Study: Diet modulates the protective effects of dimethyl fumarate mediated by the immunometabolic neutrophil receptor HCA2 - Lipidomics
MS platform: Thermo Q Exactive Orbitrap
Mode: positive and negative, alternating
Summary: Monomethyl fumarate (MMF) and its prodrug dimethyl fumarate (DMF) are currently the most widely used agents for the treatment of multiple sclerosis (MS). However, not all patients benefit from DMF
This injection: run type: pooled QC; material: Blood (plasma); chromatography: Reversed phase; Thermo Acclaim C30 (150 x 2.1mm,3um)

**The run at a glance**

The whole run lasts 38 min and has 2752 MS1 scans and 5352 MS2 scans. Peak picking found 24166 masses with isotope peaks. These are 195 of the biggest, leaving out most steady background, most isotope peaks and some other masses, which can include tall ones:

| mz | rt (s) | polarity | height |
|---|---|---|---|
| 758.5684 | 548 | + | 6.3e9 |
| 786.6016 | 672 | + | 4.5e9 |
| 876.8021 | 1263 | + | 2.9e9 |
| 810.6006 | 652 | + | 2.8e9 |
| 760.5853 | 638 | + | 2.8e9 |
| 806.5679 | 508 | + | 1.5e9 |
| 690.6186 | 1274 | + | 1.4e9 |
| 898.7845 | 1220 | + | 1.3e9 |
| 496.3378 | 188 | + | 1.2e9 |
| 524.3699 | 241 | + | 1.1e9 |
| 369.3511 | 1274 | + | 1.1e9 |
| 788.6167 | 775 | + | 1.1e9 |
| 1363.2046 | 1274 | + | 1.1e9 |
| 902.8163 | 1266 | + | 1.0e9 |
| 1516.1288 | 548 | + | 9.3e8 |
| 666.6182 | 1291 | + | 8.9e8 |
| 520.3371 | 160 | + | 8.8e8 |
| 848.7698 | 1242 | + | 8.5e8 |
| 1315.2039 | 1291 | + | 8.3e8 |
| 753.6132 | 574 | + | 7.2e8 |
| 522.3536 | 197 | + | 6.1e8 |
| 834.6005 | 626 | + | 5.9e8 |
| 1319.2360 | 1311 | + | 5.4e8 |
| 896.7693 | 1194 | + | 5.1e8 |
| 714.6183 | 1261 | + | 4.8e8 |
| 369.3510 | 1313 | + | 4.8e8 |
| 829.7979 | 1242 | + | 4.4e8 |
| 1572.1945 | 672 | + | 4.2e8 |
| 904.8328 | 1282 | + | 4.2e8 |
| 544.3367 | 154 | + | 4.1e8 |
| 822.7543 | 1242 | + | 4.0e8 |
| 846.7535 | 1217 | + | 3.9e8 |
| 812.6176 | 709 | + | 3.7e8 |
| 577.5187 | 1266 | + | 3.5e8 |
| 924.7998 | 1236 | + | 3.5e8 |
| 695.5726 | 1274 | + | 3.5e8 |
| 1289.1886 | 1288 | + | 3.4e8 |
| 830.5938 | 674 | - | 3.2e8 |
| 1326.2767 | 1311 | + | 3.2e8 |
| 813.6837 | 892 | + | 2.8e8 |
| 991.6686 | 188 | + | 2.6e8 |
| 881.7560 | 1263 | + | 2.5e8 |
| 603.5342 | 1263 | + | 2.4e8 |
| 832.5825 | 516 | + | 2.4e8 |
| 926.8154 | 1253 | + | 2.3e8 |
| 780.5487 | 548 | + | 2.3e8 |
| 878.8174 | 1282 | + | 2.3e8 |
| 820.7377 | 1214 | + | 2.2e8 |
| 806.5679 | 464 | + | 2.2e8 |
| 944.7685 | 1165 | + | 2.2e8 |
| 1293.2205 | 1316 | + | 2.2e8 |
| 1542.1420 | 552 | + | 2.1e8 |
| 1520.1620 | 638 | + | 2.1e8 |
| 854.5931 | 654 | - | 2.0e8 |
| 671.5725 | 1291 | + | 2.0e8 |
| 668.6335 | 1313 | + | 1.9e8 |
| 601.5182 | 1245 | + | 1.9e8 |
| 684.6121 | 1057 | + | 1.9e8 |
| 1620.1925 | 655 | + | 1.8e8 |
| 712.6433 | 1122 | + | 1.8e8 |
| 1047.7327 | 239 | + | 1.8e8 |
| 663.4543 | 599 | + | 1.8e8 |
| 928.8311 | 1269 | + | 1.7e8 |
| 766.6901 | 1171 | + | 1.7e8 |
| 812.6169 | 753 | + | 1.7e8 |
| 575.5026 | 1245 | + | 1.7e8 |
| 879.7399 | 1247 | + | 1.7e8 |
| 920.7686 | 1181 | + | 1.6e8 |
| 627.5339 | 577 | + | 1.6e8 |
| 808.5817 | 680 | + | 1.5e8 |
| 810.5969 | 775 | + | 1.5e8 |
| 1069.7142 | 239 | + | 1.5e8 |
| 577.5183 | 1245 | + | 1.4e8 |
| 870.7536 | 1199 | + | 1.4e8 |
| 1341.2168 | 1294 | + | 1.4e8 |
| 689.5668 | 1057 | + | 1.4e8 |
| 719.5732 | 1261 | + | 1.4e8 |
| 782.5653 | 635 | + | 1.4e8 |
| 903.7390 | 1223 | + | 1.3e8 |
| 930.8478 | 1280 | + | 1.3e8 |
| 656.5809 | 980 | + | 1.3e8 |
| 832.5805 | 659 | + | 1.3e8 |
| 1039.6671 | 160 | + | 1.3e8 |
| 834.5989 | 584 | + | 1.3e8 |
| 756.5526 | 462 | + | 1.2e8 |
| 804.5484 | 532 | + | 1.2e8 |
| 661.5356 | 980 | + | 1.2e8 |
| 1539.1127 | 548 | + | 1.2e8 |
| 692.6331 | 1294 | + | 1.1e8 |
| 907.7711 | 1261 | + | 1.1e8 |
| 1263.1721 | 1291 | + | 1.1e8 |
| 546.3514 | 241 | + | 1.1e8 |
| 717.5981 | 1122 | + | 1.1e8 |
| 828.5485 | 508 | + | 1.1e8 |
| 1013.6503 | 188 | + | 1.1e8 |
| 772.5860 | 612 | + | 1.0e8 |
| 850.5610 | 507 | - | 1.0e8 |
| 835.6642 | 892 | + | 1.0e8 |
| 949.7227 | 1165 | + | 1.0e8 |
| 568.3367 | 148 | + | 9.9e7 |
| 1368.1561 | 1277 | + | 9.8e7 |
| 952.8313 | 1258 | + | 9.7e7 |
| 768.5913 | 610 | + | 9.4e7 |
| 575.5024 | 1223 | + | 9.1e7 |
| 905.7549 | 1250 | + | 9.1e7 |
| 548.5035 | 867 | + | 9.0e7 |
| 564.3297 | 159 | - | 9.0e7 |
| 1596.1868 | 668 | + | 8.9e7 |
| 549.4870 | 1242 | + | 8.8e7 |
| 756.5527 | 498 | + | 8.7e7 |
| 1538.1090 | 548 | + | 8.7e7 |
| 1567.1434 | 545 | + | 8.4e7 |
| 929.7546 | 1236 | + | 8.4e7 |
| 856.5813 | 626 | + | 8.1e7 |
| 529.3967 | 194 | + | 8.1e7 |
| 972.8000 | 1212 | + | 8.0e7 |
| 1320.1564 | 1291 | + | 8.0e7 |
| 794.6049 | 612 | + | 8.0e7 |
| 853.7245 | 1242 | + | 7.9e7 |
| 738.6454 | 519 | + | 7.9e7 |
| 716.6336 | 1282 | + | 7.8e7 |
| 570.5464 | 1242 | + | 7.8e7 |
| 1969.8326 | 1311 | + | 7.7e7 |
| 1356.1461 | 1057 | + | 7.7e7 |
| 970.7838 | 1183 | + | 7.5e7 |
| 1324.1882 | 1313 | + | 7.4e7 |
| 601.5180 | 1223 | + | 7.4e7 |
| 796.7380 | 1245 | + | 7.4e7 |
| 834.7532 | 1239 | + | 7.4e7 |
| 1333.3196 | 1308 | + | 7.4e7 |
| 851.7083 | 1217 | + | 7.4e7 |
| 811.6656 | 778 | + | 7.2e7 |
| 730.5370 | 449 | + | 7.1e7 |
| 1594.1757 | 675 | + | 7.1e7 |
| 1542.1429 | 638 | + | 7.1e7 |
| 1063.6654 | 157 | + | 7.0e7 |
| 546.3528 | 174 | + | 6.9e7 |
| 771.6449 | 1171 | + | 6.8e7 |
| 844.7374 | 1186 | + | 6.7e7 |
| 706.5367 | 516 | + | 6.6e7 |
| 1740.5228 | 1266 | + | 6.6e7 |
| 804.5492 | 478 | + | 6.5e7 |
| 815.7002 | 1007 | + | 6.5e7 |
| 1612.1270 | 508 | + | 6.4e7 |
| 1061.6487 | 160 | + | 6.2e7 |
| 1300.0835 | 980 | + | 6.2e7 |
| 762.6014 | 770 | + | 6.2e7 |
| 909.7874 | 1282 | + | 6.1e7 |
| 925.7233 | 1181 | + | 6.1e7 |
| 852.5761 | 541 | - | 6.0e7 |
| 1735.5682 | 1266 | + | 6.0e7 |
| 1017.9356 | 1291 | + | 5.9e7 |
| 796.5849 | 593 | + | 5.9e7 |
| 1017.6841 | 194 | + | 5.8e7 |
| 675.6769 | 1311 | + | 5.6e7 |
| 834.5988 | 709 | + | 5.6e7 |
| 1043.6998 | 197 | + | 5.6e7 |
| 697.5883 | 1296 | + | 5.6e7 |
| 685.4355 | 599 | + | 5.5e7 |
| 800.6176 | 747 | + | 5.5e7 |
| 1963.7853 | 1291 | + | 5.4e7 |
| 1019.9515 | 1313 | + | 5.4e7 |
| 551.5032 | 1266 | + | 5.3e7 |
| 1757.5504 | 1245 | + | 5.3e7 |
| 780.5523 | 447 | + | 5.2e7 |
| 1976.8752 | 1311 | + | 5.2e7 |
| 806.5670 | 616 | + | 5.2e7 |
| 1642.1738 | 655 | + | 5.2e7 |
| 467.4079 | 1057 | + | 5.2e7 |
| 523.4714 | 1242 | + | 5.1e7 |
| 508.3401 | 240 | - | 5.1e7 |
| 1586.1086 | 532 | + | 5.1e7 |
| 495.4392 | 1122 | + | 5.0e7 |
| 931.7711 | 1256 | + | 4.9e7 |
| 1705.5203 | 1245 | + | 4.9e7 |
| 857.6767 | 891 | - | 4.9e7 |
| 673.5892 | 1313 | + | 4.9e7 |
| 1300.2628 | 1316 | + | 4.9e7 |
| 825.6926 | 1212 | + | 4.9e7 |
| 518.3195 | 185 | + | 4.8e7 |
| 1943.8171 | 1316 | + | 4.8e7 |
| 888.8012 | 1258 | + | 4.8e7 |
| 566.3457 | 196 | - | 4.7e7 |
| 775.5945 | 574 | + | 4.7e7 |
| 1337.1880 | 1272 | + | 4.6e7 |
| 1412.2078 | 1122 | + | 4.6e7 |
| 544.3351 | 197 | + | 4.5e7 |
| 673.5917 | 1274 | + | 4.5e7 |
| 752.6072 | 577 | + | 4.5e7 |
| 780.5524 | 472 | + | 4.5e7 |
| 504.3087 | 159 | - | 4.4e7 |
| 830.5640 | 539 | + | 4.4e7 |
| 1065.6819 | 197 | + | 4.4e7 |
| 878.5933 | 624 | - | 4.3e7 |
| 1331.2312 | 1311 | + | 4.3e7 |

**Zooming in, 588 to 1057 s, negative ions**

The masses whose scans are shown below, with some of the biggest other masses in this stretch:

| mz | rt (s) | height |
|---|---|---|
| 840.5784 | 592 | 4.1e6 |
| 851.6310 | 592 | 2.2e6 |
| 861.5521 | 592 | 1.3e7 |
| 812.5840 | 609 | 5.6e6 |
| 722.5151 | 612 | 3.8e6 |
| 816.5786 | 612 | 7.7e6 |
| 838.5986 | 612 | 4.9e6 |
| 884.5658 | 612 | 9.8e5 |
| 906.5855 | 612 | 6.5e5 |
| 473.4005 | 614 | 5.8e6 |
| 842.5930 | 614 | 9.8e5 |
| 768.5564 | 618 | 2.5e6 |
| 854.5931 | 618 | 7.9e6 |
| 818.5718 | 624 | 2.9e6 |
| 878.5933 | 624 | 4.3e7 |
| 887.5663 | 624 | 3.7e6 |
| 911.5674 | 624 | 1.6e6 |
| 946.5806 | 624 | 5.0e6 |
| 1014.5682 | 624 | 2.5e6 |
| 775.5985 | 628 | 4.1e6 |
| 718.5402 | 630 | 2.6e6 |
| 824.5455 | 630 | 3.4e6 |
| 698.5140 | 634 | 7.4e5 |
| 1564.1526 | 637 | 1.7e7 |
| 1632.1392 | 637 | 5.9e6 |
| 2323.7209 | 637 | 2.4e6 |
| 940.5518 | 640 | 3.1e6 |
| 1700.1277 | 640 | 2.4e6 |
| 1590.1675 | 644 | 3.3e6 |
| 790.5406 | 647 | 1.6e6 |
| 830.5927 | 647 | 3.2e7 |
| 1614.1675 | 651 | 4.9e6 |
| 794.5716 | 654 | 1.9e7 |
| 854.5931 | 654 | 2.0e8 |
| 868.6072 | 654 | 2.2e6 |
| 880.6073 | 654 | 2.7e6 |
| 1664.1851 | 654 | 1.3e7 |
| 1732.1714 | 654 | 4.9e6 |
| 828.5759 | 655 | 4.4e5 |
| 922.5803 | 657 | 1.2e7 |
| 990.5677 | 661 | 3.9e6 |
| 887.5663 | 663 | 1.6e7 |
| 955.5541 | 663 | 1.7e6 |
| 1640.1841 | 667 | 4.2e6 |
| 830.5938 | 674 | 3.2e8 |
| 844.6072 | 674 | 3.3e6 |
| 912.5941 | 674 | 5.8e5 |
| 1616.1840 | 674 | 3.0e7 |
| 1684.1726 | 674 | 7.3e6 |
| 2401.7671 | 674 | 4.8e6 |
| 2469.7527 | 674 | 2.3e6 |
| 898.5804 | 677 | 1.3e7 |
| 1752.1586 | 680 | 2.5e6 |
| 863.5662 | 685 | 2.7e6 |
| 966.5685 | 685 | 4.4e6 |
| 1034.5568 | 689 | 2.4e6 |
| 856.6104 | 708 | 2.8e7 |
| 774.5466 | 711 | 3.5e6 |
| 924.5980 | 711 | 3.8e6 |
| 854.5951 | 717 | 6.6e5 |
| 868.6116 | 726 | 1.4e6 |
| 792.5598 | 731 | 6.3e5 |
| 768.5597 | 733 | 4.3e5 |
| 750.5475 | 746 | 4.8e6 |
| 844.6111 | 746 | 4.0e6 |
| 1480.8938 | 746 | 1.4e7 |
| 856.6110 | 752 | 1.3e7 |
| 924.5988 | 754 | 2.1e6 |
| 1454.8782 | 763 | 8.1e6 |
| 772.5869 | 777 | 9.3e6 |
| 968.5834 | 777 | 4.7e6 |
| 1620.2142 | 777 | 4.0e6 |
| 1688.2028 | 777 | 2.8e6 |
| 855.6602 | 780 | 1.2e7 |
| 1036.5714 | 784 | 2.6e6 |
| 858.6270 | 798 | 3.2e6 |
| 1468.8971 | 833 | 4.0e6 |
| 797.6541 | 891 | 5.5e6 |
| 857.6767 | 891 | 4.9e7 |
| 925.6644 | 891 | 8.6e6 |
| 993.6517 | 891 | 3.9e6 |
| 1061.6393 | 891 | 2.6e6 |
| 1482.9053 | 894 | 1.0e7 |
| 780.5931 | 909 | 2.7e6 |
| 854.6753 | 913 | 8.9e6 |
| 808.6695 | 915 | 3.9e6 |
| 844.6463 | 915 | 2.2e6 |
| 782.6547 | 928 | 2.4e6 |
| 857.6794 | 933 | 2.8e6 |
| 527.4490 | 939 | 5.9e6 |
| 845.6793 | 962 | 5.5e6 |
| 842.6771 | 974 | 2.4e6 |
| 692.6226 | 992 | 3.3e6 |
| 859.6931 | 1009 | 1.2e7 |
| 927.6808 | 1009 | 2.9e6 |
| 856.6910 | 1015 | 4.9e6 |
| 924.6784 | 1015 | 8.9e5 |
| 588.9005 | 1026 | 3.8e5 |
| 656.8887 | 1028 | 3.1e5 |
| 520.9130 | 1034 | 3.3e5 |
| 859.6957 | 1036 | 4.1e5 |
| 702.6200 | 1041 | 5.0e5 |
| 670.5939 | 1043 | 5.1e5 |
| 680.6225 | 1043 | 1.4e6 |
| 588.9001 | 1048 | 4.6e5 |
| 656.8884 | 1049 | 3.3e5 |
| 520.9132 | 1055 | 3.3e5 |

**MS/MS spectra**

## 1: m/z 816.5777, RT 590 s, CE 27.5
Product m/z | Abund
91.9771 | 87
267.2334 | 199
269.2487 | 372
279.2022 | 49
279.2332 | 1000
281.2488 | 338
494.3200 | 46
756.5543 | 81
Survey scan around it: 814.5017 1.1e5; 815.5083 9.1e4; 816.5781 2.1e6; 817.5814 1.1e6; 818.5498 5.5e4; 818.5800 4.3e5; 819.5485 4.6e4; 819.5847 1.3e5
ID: [M+HCOO]- of PC 35:2, C43H82NO8P (rule-based lipid annotation).
Fragment ions:
m/z 267.2334 C17H31O2-
m/z 269.2487 C17H33O2-
m/z 279.2332 C18H31O2-
m/z 281.2488 C18H33O2-
m/z 756.5543 C42H79NO8P- (loss of C2H4O2)

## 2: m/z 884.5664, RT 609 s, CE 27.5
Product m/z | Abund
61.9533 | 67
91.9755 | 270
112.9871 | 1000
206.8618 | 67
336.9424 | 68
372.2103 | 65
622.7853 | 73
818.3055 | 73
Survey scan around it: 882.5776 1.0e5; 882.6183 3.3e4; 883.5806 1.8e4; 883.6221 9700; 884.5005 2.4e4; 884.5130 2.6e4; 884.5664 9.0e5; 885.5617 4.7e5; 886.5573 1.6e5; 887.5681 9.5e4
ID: This mass peaks at the same time as that of scan 1, and together they fit one molecule, C43H82NO8P, as [M+HCOO]- there and [M+HCOO+HCOONa]- here. That would make the ion C45H84NNaO12P-.
Fragment ions:
m/z 112.9871 C2H2NaO4-

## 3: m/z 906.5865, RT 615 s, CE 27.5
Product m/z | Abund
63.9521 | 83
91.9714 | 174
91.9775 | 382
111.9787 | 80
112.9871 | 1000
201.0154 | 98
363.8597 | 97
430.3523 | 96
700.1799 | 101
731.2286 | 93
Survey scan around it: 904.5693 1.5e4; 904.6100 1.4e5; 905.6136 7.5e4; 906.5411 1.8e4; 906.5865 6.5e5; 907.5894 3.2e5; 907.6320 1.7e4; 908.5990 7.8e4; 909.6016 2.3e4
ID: Ion formula C48H86NNaO11P-; adduct and structure open. This ion alone may not settle the call. (p = 0.97)

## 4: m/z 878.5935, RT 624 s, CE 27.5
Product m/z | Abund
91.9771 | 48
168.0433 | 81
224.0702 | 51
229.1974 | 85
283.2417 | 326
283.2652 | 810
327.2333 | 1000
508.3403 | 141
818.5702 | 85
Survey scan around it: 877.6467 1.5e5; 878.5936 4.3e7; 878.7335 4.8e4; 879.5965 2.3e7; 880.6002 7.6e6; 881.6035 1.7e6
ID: Level 3: PC 18:0_22:6 | C48H84NO8P | [M+HCOO]-.
Fragment ions:
m/z 168.0433 C4H11NO4P-
m/z 224.0702 C7H15NO5P-
m/z 229.1974 C17H25-
m/z 283.2652 C18H35O2-
m/z 508.3403 C25H51NO7P-
m/z 818.5702 C47H81NO8P- (loss of C2H4O2)

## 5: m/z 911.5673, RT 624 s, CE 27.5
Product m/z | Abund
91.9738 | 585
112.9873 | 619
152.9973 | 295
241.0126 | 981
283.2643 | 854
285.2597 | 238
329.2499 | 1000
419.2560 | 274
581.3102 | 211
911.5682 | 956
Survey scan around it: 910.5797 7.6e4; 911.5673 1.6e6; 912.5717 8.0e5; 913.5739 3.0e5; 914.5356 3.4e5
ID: The fragments point to phosphatidylinositol: PI 18:0_22:5, C49H85O13P, [M-H]-.
Fragment ions:
m/z 112.9873 C4HO4-
m/z 152.9973 C3H6O5P-
m/z 241.0126 C6H10O8P-
m/z 283.2643 C18H35O2-
m/z 285.2597 C21H33-
m/z 329.2499 C22H33O2-
m/z 419.2560 C21H40O6P-
m/z 581.3102 C27H50O11P-
m/z 911.5682 C49H84O13P- (precursor)

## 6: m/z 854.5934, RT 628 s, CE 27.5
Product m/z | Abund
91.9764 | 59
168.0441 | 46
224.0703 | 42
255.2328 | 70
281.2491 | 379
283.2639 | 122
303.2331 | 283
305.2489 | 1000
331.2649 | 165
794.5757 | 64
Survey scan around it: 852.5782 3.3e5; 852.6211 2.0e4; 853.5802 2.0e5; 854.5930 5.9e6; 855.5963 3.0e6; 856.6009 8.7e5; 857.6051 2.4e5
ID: [M+HCOO]- of PC 18:1_20:3, C46H84NO8P (rule-based lipid annotation).
Fragment ions:
m/z 168.0441 C4H11NO4P-
m/z 224.0703 C7H15NO5P-
m/z 255.2328 C16H31O2-
m/z 281.2491 C18H33O2-
m/z 283.2639 C18H35O2-
m/z 303.2331 C20H31O2-
m/z 305.2489 C20H33O2-
m/z 331.2649 C22H35O2-
m/z 794.5757 C45H81NO8P- (loss of C2H4O2)

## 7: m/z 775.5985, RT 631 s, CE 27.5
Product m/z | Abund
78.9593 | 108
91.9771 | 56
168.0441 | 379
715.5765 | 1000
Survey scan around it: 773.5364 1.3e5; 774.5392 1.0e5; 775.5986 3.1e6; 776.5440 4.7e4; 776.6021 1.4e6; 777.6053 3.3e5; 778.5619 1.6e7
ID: Fragments are those of a sphingomyelin. Mass fits SM 36:1;O2, C41H83N2O6P, as [M+HCOO]-.
Fragment ions:
m/z 78.9593 O3P-
m/z 168.0441 C4H11NO4P-
m/z 715.5765 C40H80N2O6P- (loss of C2H4O2)

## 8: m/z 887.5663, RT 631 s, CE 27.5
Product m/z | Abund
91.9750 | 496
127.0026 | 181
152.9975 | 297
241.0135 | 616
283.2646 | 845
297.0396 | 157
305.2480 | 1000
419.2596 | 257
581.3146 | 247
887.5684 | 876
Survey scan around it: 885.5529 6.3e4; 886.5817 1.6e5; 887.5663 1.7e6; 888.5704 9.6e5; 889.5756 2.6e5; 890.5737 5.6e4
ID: Level 3: PI 18:0_20:3 | C47H85O13P | [M-H]-.
Fragment ions:
m/z 152.9975 C3H6O5P-
m/z 283.2646 C18H35O2-
m/z 305.2480 C20H33O2-
m/z 581.3146 C27H50O11P-
m/z 887.5684 C47H84O13P- (precursor)

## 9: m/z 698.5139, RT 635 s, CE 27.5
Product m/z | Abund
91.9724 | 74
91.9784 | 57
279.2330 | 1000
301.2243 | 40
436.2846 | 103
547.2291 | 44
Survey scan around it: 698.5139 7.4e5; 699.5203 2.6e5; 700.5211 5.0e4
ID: Likely formula C39H74NO7P ([M-H]-, ion C39H73NO7P-). (p = 0.95).
Fragment ions:
m/z 279.2330 C18H31O2-
m/z 436.2846 C21H43NO6P-

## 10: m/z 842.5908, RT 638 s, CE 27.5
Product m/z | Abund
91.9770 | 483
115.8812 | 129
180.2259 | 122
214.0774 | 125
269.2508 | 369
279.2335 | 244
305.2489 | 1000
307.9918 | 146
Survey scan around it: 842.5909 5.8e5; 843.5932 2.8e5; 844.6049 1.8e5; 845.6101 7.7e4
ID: Best ion formula, uncertain: C46H85NO10P-.
Fragment ions:
m/z 269.2508 C17H33O2-
m/z 279.2335 C18H31O2-
m/z 305.2489 C20H33O2-

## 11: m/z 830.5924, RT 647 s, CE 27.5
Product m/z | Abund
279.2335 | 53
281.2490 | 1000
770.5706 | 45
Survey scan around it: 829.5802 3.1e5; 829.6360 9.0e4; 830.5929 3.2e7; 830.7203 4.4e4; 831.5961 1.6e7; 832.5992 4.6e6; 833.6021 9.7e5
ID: Level 3: PC 18:1_18:1 | C44H84NO8P | [M+HCOO]-.
Fragment ions:
m/z 279.2335 C18H31O2-
m/z 281.2490 C18H33O2-
m/z 770.5706 C43H81NO8P- (loss of C2H4O2)

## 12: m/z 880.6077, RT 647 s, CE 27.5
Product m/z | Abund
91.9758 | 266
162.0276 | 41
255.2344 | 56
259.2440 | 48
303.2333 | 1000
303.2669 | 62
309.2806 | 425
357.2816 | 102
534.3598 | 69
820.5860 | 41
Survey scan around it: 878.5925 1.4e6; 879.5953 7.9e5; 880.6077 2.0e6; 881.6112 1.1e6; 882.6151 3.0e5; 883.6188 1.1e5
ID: PC 20:1_20:4, C48H86NO8P, [M+HCOO]-; phosphatidylcholine by its class-specific fragments.
Fragment ions:
m/z 255.2344 C16H31O2-
m/z 259.2440 C19H31-
m/z 303.2333 C20H31O2-
m/z 309.2806 C20H37O2-
m/z 357.2816 C24H37O2-
m/z 534.3598 C27H53NO7P-
m/z 820.5860 C47H83NO8P- (loss of C2H4O2)

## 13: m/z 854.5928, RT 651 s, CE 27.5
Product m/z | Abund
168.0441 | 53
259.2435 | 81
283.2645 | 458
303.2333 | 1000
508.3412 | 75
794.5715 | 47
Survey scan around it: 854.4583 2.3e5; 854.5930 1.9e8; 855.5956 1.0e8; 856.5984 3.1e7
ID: [M+HCOO]- of PC 18:0_20:4, C46H84NO8P (rule-based lipid annotation).
Fragment ions:
m/z 168.0441 C4H11NO4P-
m/z 259.2435 C19H31-
m/z 283.2645 C18H35O2-
m/z 303.2333 C20H31O2-
m/z 508.3412 C25H51NO7P-
m/z 794.5715 C45H81NO8P- (loss of C2H4O2)

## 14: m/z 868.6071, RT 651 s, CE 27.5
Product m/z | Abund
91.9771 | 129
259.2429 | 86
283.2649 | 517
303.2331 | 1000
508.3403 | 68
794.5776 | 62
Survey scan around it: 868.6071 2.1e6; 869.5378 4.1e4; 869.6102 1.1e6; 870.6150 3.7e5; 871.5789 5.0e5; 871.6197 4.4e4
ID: The fragments point to phosphatidylcholine: PC 18:0_20:4, C46H84NO8P, [M+CH3COO]-. Chain lengths come from the fragments; sn-positions and double-bond positions are open.
Fragment ions:
m/z 259.2429 C19H31-
m/z 283.2649 C18H35O2-
m/z 303.2331 C20H31O2-
m/z 508.3403 C25H51NO7P-

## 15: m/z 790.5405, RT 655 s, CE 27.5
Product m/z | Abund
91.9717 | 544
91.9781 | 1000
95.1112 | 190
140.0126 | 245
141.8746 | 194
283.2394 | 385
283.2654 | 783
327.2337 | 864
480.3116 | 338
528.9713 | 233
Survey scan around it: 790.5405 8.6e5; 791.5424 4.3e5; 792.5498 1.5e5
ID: The fragments point to phosphatidylethanolamine: PE 18:0_22:6, C45H78NO8P, [M-H]-.
Fragment ions:
m/z 140.0126 C2H7NO4P-
m/z 283.2654 C18H35O2-

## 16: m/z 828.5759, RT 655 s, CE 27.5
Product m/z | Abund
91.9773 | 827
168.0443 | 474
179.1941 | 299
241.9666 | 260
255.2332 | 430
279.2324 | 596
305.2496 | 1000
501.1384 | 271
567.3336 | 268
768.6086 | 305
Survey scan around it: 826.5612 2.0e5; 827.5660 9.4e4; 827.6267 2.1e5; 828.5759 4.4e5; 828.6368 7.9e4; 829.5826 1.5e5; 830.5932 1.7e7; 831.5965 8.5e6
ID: Likely formula C44H82NO8P ([M+HCOO]-, ion C45H83NO10P-). (p = 0.93).
Fragment ions:
m/z 168.0443 C4H11NO4P-
m/z 255.2332 C16H31O2-
m/z 279.2324 C18H31O2-
m/z 305.2496 C20H33O2-
m/z 567.3336 C27H52O10P-

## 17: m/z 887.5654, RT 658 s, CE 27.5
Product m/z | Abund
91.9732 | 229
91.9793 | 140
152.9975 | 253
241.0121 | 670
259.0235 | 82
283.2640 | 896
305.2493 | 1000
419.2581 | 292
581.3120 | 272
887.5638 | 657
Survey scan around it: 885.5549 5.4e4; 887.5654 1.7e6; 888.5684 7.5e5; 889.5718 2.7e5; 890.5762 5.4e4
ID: Lipid: PI 18:0_20:3 (C47H85O13P, [M-H]-).
Fragment ions:
m/z 152.9975 C3H6O5P-
m/z 241.0121 C6H10O8P-
m/z 259.0235 C6H12O9P-
m/z 283.2640 C18H35O2-
m/z 305.2493 C20H33O2-
m/z 581.3120 C27H50O11P-
m/z 887.5638 C47H84O13P- (precursor)

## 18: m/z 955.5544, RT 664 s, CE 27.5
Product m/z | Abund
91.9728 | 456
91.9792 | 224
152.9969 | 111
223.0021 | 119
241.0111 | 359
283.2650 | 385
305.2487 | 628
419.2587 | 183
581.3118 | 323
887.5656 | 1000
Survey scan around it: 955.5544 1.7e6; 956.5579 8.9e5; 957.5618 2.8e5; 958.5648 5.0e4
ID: Appears at about the same time as scan 17, and together they fit one molecule, C47H85O13P, as [M-H]- there and [M-H+HCOONa]- here. [M-H+HCOONa]- of PI 38:3, C47H85O13P. This ion alone may not settle the call. (p = 0.91).
Fragment ions:
m/z 283.2650 C18H35O2-

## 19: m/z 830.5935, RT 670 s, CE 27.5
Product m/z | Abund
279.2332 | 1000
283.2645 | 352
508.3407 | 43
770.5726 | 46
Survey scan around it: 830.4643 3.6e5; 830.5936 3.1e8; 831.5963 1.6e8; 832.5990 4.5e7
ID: phosphatidylcholine; PC 18:0_18:2; C44H84NO8P; [M+HCOO]-.
Fragment ions:
m/z 279.2332 C18H31O2-
m/z 283.2645 C18H35O2-
m/z 508.3407 C25H51NO7P-
m/z 770.5726 C43H81NO8P- (loss of C2H4O2)

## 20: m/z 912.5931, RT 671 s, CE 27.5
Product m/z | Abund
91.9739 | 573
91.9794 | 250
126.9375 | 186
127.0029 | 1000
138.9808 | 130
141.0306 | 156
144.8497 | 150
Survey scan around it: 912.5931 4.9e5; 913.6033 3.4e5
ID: Ion formula C47H88NNaO12P-; adduct and structure open. This ion alone may not settle the call. (p = 0.96).
Fragment ions:
m/z 138.9808 C2H4O5P-

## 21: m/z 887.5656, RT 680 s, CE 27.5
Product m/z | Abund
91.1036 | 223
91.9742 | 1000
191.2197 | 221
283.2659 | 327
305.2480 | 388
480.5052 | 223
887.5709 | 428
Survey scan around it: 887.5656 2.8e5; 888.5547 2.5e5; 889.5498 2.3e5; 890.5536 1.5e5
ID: [M-H]- of PI 38:3, C47H85O13P. (p = 0.92).
Fragment ions:
m/z 283.2659 C18H35O2-
m/z 305.2480 C20H33O2-
m/z 887.5709 C47H84O13P- (precursor)

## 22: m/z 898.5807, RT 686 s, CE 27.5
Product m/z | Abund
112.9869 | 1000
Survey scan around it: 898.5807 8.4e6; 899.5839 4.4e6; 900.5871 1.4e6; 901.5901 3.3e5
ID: This mass peaks at the same time as that of scan 19, and together they fit one molecule, C44H84NO8P, as [M+HCOO]- there and [M+HCOO+HCOONa]- here. That would make the ion C46H86NNaO12P-.
Fragment ions:
m/z 112.9869 C2H2NaO4-

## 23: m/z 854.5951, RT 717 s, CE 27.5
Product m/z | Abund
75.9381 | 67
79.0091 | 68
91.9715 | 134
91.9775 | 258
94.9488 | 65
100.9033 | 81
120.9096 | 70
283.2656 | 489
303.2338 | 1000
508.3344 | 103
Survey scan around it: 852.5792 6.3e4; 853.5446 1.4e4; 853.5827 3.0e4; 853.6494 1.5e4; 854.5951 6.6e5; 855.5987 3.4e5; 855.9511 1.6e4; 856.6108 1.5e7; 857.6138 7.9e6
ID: Best ion formula, uncertain: C47H85NO10P-. This ion alone may not settle the call. (p = 0.50).
Fragment ions:
m/z 283.2656 C18H35O2-
m/z 303.2338 C20H31O2-

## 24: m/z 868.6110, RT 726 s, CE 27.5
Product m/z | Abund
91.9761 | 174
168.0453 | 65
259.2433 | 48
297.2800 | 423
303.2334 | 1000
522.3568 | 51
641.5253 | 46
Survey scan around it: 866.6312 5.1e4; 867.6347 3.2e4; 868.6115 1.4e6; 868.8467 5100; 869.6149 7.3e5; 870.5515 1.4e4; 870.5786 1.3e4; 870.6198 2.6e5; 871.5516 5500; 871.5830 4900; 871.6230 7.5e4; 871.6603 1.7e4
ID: Likely formula C47H86NO8P ([M+HCOO]-, ion C48H87NO10P-). (p = 0.97). Likely class: Glycerophospholipids.
Fragment ions:
m/z 168.0453 C11H6NO-
m/z 259.2433 C19H31-
m/z 297.2800 C19H37O2-
m/z 303.2334 C20H31O2-
m/z 522.3568 C26H53NO7P-

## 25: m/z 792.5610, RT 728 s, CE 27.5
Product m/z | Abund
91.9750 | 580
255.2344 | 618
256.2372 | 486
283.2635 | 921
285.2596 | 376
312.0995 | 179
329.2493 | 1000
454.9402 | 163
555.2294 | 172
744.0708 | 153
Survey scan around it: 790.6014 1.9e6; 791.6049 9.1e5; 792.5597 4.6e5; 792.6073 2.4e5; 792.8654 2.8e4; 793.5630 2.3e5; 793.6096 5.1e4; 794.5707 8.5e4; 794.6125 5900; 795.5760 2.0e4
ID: Likely formula C45H80NO8P ([M-H]-, ion C45H79NO8P-). (p = 0.91). Likely class: Glycerophospholipids.
Fragment ions:
m/z 255.2344 C16H31O2-
m/z 283.2635 C18H35O2-
m/z 285.2596 C21H33-
m/z 329.2493 C22H33O2-

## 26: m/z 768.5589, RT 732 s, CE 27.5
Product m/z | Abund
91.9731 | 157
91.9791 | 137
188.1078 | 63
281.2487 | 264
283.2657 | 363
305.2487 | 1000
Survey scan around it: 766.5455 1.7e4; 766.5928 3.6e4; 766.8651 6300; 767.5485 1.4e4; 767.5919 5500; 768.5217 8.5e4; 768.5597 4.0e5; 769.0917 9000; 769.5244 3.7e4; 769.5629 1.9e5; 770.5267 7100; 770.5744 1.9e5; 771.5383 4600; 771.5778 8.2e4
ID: Likely formula C43H80NO8P ([M-H]-, ion C43H79NO8P-). (p = 0.90).
Fragment ions:
m/z 188.1078 C12H14NO-
m/z 281.2487 C18H33O2-
m/z 283.2657 C18H35O2-
m/z 305.2487 C20H33O2-

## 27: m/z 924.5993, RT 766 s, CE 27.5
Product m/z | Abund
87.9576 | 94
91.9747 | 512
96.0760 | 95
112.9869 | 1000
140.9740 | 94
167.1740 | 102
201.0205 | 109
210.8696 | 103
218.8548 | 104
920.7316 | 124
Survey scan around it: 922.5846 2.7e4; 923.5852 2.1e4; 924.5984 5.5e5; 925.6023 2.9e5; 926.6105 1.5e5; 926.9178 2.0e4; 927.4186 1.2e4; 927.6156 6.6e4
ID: Best ion formula, uncertain: C48H88NNaO12P-. This ion alone may not settle the call. (p = 0.75).
Fragment ions:
m/z 112.9869 C2H2NaO4-

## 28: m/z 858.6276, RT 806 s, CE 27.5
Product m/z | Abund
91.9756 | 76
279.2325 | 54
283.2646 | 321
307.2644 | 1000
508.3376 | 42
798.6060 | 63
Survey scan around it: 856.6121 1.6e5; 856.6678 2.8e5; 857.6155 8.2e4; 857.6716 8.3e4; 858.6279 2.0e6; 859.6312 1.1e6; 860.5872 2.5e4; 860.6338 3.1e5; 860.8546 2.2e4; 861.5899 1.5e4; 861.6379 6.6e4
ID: A weak lead: PC 38:2, C46H88NO8P, [M+HCOO]-. (p = 0.50).
Fragment ions:
m/z 279.2325 C18H31O2-
m/z 283.2646 C18H35O2-
m/z 307.2644 C20H35O2-
m/z 798.6060 C45H85NO8P- (loss of C2H4O2)

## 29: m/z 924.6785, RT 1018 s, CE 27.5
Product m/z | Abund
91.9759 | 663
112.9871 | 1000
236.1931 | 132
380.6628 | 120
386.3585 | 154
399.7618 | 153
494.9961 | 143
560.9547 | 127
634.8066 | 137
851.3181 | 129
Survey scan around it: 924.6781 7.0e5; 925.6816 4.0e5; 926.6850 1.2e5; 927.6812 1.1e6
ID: Probably HexCer 42:1;O2, C48H93NO8, as [M+CF3COO]-. This ion alone may not settle the call. (p = 0.80).
Fragment ions:
m/z 112.9871 C2F3O2-

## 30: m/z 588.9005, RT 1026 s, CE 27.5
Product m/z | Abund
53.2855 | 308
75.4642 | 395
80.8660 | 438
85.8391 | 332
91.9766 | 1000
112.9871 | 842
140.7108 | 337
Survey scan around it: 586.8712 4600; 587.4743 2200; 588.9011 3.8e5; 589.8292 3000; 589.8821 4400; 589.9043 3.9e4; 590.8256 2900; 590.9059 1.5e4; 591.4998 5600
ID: Likely inorganic or metal-containing ion. A better scan would help confirm this. (p = 0.78)

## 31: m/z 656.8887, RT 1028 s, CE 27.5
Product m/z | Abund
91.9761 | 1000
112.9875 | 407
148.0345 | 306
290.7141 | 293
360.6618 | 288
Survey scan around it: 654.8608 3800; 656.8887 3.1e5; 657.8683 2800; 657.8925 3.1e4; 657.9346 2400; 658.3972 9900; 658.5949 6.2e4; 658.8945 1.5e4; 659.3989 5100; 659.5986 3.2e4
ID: Likely inorganic or metal-containing ion. (p = 0.65)

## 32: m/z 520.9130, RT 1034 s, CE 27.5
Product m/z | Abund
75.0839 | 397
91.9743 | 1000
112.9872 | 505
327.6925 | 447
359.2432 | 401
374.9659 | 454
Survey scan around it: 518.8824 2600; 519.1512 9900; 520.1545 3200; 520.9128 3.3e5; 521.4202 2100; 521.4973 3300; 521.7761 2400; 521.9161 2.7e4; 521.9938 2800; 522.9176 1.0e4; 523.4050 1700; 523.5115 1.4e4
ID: Likely inorganic or metal-containing ion. (p = 0.65)

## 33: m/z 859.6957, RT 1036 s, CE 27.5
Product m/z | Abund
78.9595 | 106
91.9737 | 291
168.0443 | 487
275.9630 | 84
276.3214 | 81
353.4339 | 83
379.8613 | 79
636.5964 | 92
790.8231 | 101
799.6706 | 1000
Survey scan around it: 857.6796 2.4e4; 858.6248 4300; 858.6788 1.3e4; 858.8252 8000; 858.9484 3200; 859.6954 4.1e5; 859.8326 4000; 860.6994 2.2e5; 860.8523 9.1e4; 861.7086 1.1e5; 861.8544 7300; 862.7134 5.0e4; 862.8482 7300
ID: Probably SM 42:1;O2, C47H95N2O6P, as [M+HCOO]-. (p = 0.86).
Fragment ions:
m/z 78.9595 O3P-
m/z 168.0443 C4H11NO4P-
m/z 636.5964 C40H78NO4-
m/z 799.6706 C46H92N2O6P- (loss of C2H4O2)

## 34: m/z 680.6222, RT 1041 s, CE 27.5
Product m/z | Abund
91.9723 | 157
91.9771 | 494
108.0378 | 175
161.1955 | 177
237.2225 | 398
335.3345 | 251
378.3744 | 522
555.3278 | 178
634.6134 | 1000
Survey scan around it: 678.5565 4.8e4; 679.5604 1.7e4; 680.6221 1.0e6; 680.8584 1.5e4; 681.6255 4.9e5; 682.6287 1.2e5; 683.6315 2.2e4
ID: Likely inorganic or metal-containing ion. (p = 0.80)

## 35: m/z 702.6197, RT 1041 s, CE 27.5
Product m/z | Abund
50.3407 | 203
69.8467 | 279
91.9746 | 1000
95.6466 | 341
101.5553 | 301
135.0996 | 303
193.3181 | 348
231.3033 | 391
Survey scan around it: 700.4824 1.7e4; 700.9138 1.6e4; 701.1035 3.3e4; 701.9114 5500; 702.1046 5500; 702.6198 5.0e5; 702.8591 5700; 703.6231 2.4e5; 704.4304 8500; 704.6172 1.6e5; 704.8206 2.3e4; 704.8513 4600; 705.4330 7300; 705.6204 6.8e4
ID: Ion formula C42H85ClNO4-; adduct and structure open. This ion alone may not settle the call. Much of the strong signal is not assigned to this ion.

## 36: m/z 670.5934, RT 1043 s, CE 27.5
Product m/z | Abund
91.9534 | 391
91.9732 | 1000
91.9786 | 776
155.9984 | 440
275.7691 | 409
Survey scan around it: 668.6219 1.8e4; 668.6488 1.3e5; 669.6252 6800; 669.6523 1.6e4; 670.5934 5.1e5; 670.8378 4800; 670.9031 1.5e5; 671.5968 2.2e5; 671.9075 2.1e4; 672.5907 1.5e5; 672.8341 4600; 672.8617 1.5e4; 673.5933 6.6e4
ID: Likely inorganic or metal-containing ion. (p = 0.65)

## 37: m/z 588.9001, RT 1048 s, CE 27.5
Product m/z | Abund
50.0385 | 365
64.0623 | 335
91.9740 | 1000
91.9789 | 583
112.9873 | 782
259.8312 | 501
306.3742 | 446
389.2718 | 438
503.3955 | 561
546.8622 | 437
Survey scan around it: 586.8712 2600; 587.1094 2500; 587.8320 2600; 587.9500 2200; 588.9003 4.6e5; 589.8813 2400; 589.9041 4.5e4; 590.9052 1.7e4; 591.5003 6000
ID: Likely inorganic or metal-containing ion. A better scan would help confirm this. (p = 0.78)

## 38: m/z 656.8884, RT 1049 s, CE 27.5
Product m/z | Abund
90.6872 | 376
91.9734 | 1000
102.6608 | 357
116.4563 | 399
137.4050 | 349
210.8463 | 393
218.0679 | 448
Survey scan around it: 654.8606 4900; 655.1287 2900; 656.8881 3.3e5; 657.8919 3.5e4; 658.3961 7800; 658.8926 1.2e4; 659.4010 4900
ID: Likely inorganic or metal-containing ion. A better scan would help confirm this. (p = 0.78)

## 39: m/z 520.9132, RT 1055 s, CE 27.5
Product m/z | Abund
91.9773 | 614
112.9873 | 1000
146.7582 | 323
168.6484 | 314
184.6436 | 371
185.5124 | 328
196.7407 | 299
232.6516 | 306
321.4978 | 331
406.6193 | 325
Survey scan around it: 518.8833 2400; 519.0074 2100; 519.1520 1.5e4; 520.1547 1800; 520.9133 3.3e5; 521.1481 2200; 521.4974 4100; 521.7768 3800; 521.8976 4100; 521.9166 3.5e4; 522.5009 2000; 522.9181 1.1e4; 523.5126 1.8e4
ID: Likely inorganic or metal-containing ion. A better scan would help confirm this. (p = 0.76)

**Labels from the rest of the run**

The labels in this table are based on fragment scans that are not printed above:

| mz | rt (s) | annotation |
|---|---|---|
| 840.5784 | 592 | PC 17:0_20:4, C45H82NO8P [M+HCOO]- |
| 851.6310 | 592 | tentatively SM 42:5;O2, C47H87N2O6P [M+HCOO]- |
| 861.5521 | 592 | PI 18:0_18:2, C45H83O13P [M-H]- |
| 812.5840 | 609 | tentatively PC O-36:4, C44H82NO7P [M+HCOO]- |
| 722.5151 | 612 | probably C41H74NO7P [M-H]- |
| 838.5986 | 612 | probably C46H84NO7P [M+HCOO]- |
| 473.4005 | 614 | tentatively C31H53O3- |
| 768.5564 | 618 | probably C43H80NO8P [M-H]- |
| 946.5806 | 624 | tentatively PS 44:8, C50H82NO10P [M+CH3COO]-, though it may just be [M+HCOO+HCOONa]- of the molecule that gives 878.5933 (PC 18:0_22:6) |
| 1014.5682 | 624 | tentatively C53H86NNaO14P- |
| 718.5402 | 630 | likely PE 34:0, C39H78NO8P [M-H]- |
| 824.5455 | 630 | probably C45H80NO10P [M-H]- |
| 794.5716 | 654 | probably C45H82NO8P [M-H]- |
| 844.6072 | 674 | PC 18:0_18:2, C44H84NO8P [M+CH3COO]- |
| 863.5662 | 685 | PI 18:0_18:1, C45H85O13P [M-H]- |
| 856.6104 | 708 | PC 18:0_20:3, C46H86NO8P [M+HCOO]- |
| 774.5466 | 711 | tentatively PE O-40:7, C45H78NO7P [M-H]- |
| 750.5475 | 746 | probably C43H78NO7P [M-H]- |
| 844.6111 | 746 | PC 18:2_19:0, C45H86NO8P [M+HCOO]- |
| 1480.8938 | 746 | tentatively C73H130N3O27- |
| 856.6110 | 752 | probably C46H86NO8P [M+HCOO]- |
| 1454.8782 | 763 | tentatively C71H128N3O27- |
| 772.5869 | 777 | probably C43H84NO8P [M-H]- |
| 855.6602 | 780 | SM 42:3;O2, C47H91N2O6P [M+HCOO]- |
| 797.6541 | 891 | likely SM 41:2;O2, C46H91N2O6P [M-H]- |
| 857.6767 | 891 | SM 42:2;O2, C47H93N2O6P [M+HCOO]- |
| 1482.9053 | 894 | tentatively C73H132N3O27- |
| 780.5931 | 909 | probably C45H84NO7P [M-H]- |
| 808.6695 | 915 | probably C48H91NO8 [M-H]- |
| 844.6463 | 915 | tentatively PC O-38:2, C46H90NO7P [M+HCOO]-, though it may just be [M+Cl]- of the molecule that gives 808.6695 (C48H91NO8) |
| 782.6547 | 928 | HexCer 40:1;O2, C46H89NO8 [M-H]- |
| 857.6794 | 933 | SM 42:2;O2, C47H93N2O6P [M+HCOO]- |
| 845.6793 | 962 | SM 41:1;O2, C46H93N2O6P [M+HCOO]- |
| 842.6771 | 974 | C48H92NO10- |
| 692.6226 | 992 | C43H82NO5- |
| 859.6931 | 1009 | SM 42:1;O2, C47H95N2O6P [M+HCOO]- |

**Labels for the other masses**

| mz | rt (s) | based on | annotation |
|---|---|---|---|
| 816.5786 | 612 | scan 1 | PC 35:2, C43H82NO8P [M+HCOO]- |
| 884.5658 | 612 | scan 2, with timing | probably [M+HCOO+HCOONa]- of the molecule that gives 816.5786 (PC 35:2) |
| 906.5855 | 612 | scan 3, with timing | probably [M+HCOO+HCOONa]- of the molecule that gives 838.5986 (C46H84NO7P) |
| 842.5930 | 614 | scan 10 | tentatively C46H85NO10P- |
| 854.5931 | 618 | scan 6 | PC 18:1_20:3, C46H84NO8P [M+HCOO]- |
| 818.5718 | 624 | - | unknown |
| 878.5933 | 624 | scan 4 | PC 18:0_22:6, C48H84NO8P [M+HCOO]- |
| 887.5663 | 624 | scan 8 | PI 18:0_20:3, C47H85O13P [M-H]- |
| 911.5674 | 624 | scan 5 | PI 18:0_22:5, C49H85O13P [M-H]- |
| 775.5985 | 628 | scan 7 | SM 36:1;O2, C41H83N2O6P [M+HCOO]- |
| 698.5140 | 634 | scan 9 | probably C39H74NO7P [M-H]- |
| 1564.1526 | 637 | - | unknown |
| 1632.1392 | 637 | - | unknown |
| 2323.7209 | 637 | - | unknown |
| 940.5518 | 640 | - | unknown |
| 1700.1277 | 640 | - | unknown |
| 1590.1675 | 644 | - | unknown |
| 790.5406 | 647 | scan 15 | PE 18:0_22:6, C45H78NO8P [M-H]- |
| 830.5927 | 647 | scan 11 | PC 18:1_18:1, C44H84NO8P [M+HCOO]- |
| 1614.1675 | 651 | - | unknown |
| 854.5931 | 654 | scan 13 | PC 18:0_20:4, C46H84NO8P [M+HCOO]- |
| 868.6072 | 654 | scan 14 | PC 18:0_20:4, C46H84NO8P [M+CH3COO]- |
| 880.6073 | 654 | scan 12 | PC 20:1_20:4, C48H86NO8P [M+HCOO]- |
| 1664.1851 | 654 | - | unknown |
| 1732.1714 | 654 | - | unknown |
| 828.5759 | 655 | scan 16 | probably C44H82NO8P [M+HCOO]- |
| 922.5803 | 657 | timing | probably [M+HCOO+HCOONa]- of the molecule that gives 854.5931 (PC 18:0_20:4) |
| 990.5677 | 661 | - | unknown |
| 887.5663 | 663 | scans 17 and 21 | PI 18:0_20:3, C47H85O13P [M-H]- |
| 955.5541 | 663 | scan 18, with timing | probably [M-H+HCOONa]- of the molecule that gives 887.5663 (PI 18:0_20:3) |
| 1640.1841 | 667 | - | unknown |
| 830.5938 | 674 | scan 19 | PC 18:0_18:2, C44H84NO8P [M+HCOO]- |
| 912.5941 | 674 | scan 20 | probably C47H88NNaO12P- |
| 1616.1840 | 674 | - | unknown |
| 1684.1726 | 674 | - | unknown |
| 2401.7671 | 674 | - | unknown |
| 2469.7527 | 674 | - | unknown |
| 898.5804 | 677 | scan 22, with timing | probably [M+HCOO+HCOONa]- of the molecule that gives 830.5938 (PC 18:0_18:2) |
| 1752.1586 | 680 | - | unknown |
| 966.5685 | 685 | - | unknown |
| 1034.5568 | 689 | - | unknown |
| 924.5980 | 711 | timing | probably [M+HCOO+HCOONa]- of the molecule that gives 856.6104 (PC 18:0_20:3) |
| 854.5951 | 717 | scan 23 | tentatively C47H85NO10P- |
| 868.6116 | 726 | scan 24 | probably C47H86NO8P [M+HCOO]- |
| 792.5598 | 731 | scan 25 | probably C45H80NO8P [M-H]- |
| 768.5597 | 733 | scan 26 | probably C43H80NO8P [M-H]- |
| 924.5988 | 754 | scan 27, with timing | probably [M+HCOO+HCOONa]- of the molecule that gives 856.6110 (C46H86NO8P) |
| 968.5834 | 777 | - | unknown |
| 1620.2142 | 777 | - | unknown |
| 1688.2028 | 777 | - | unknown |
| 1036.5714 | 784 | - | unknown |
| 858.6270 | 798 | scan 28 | tentatively PC 38:2, C46H88NO8P [M+HCOO]- |
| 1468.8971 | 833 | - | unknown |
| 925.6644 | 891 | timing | probably [M+HCOO+HCOONa]- of the molecule that gives 857.6767 (SM 42:2;O2) |
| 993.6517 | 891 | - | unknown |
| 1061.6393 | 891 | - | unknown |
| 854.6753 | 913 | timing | probably [M+HCOO]- of the molecule that gives 808.6695 (C48H91NO8) |
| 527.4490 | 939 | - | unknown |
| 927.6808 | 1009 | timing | probably [M+HCOO+HCOONa]- of the molecule that gives 859.6931 (SM 42:1;O2) |
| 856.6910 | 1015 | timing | probably [M+HCOO]- of the molecule that gives 924.6784 (likely HexCer 42:1;O2) |
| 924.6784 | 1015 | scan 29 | likely HexCer 42:1;O2, C48H93NO8 [M+CF3COO]- |
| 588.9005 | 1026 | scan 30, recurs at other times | probably an inorganic or metal-containing ion (perhaps background, or a peak's tail) |
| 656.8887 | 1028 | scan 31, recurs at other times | probably an inorganic or metal-containing ion (perhaps background, or a peak's tail) |
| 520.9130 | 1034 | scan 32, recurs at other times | probably an inorganic or metal-containing ion (perhaps background, or a peak's tail) |
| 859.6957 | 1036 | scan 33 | likely SM 42:1;O2, C47H95N2O6P [M+HCOO]- |
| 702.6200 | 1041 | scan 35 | probably C42H85ClNO4- (the spectrum may be mixed) |
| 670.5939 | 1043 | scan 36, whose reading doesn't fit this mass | unknown |
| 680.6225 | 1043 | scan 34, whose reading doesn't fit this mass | unknown |
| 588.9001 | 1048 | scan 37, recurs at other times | probably an inorganic or metal-containing ion (perhaps background, or a peak's tail) |
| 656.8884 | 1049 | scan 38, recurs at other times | probably an inorganic or metal-containing ion (perhaps background, or a peak's tail) |
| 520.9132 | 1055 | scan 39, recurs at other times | probably an inorganic or metal-containing ion (perhaps background, or a peak's tail) |

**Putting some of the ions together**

- At 612 s, 2 masses probably come from one molecule, PC 35:2 (C43H82NO8P): 816.5786 [M+HCOO]- and 884.5658 [M+HCOO+HCOONa]-.
- At 612 s, 2 masses probably come from one molecule, C46H84NO7P: 838.5986 [M+HCOO]- and 906.5855 [M+HCOO+HCOONa]-.
- At 654 s, 2 masses probably come from one molecule, PC 18:0_20:4 (C46H84NO8P): 854.5931 [M+HCOO]- and 922.5803 [M+HCOO+HCOONa]-.
- At 663 s, 2 masses probably come from one molecule, PI 18:0_20:3 (C47H85O13P): 887.5663 [M-H]- and 955.5541 [M-H+HCOONa]-.
- At 674 s, 2 masses probably come from one molecule, PC 18:0_18:2 (C44H84NO8P): 830.5938 [M+HCOO]- and 898.5804 [M+HCOO+HCOONa]-.
- At 708 s, 2 masses probably come from one molecule, PC 18:0_20:3 (C46H86NO8P): 856.6104 [M+HCOO]- and 924.5980 [M+HCOO+HCOONa]-.
- At 752 s, 2 masses probably come from one molecule, C46H86NO8P: 856.6110 [M+HCOO]- and 924.5988 [M+HCOO+HCOONa]-.
- At 891 s, 2 masses probably come from one molecule, SM 42:2;O2 (C47H93N2O6P): 857.6767 [M+HCOO]- and 925.6644 [M+HCOO+HCOONa]-.
- At 915 s, 2 masses probably come from one molecule, C48H91NO8: 808.6695 [M-H]- and 854.6753 [M+HCOO]-.
- At 1009 s, 2 masses probably come from one molecule, SM 42:1;O2 (C47H95N2O6P): 859.6931 [M+HCOO]- and 927.6808 [M+HCOO+HCOONa]-.
- At 1015 s, 2 masses probably come from one molecule, likely HexCer 42:1;O2 (C48H93NO8): 924.6784 [M+CF3COO]- and 856.6910 [M+HCOO]-.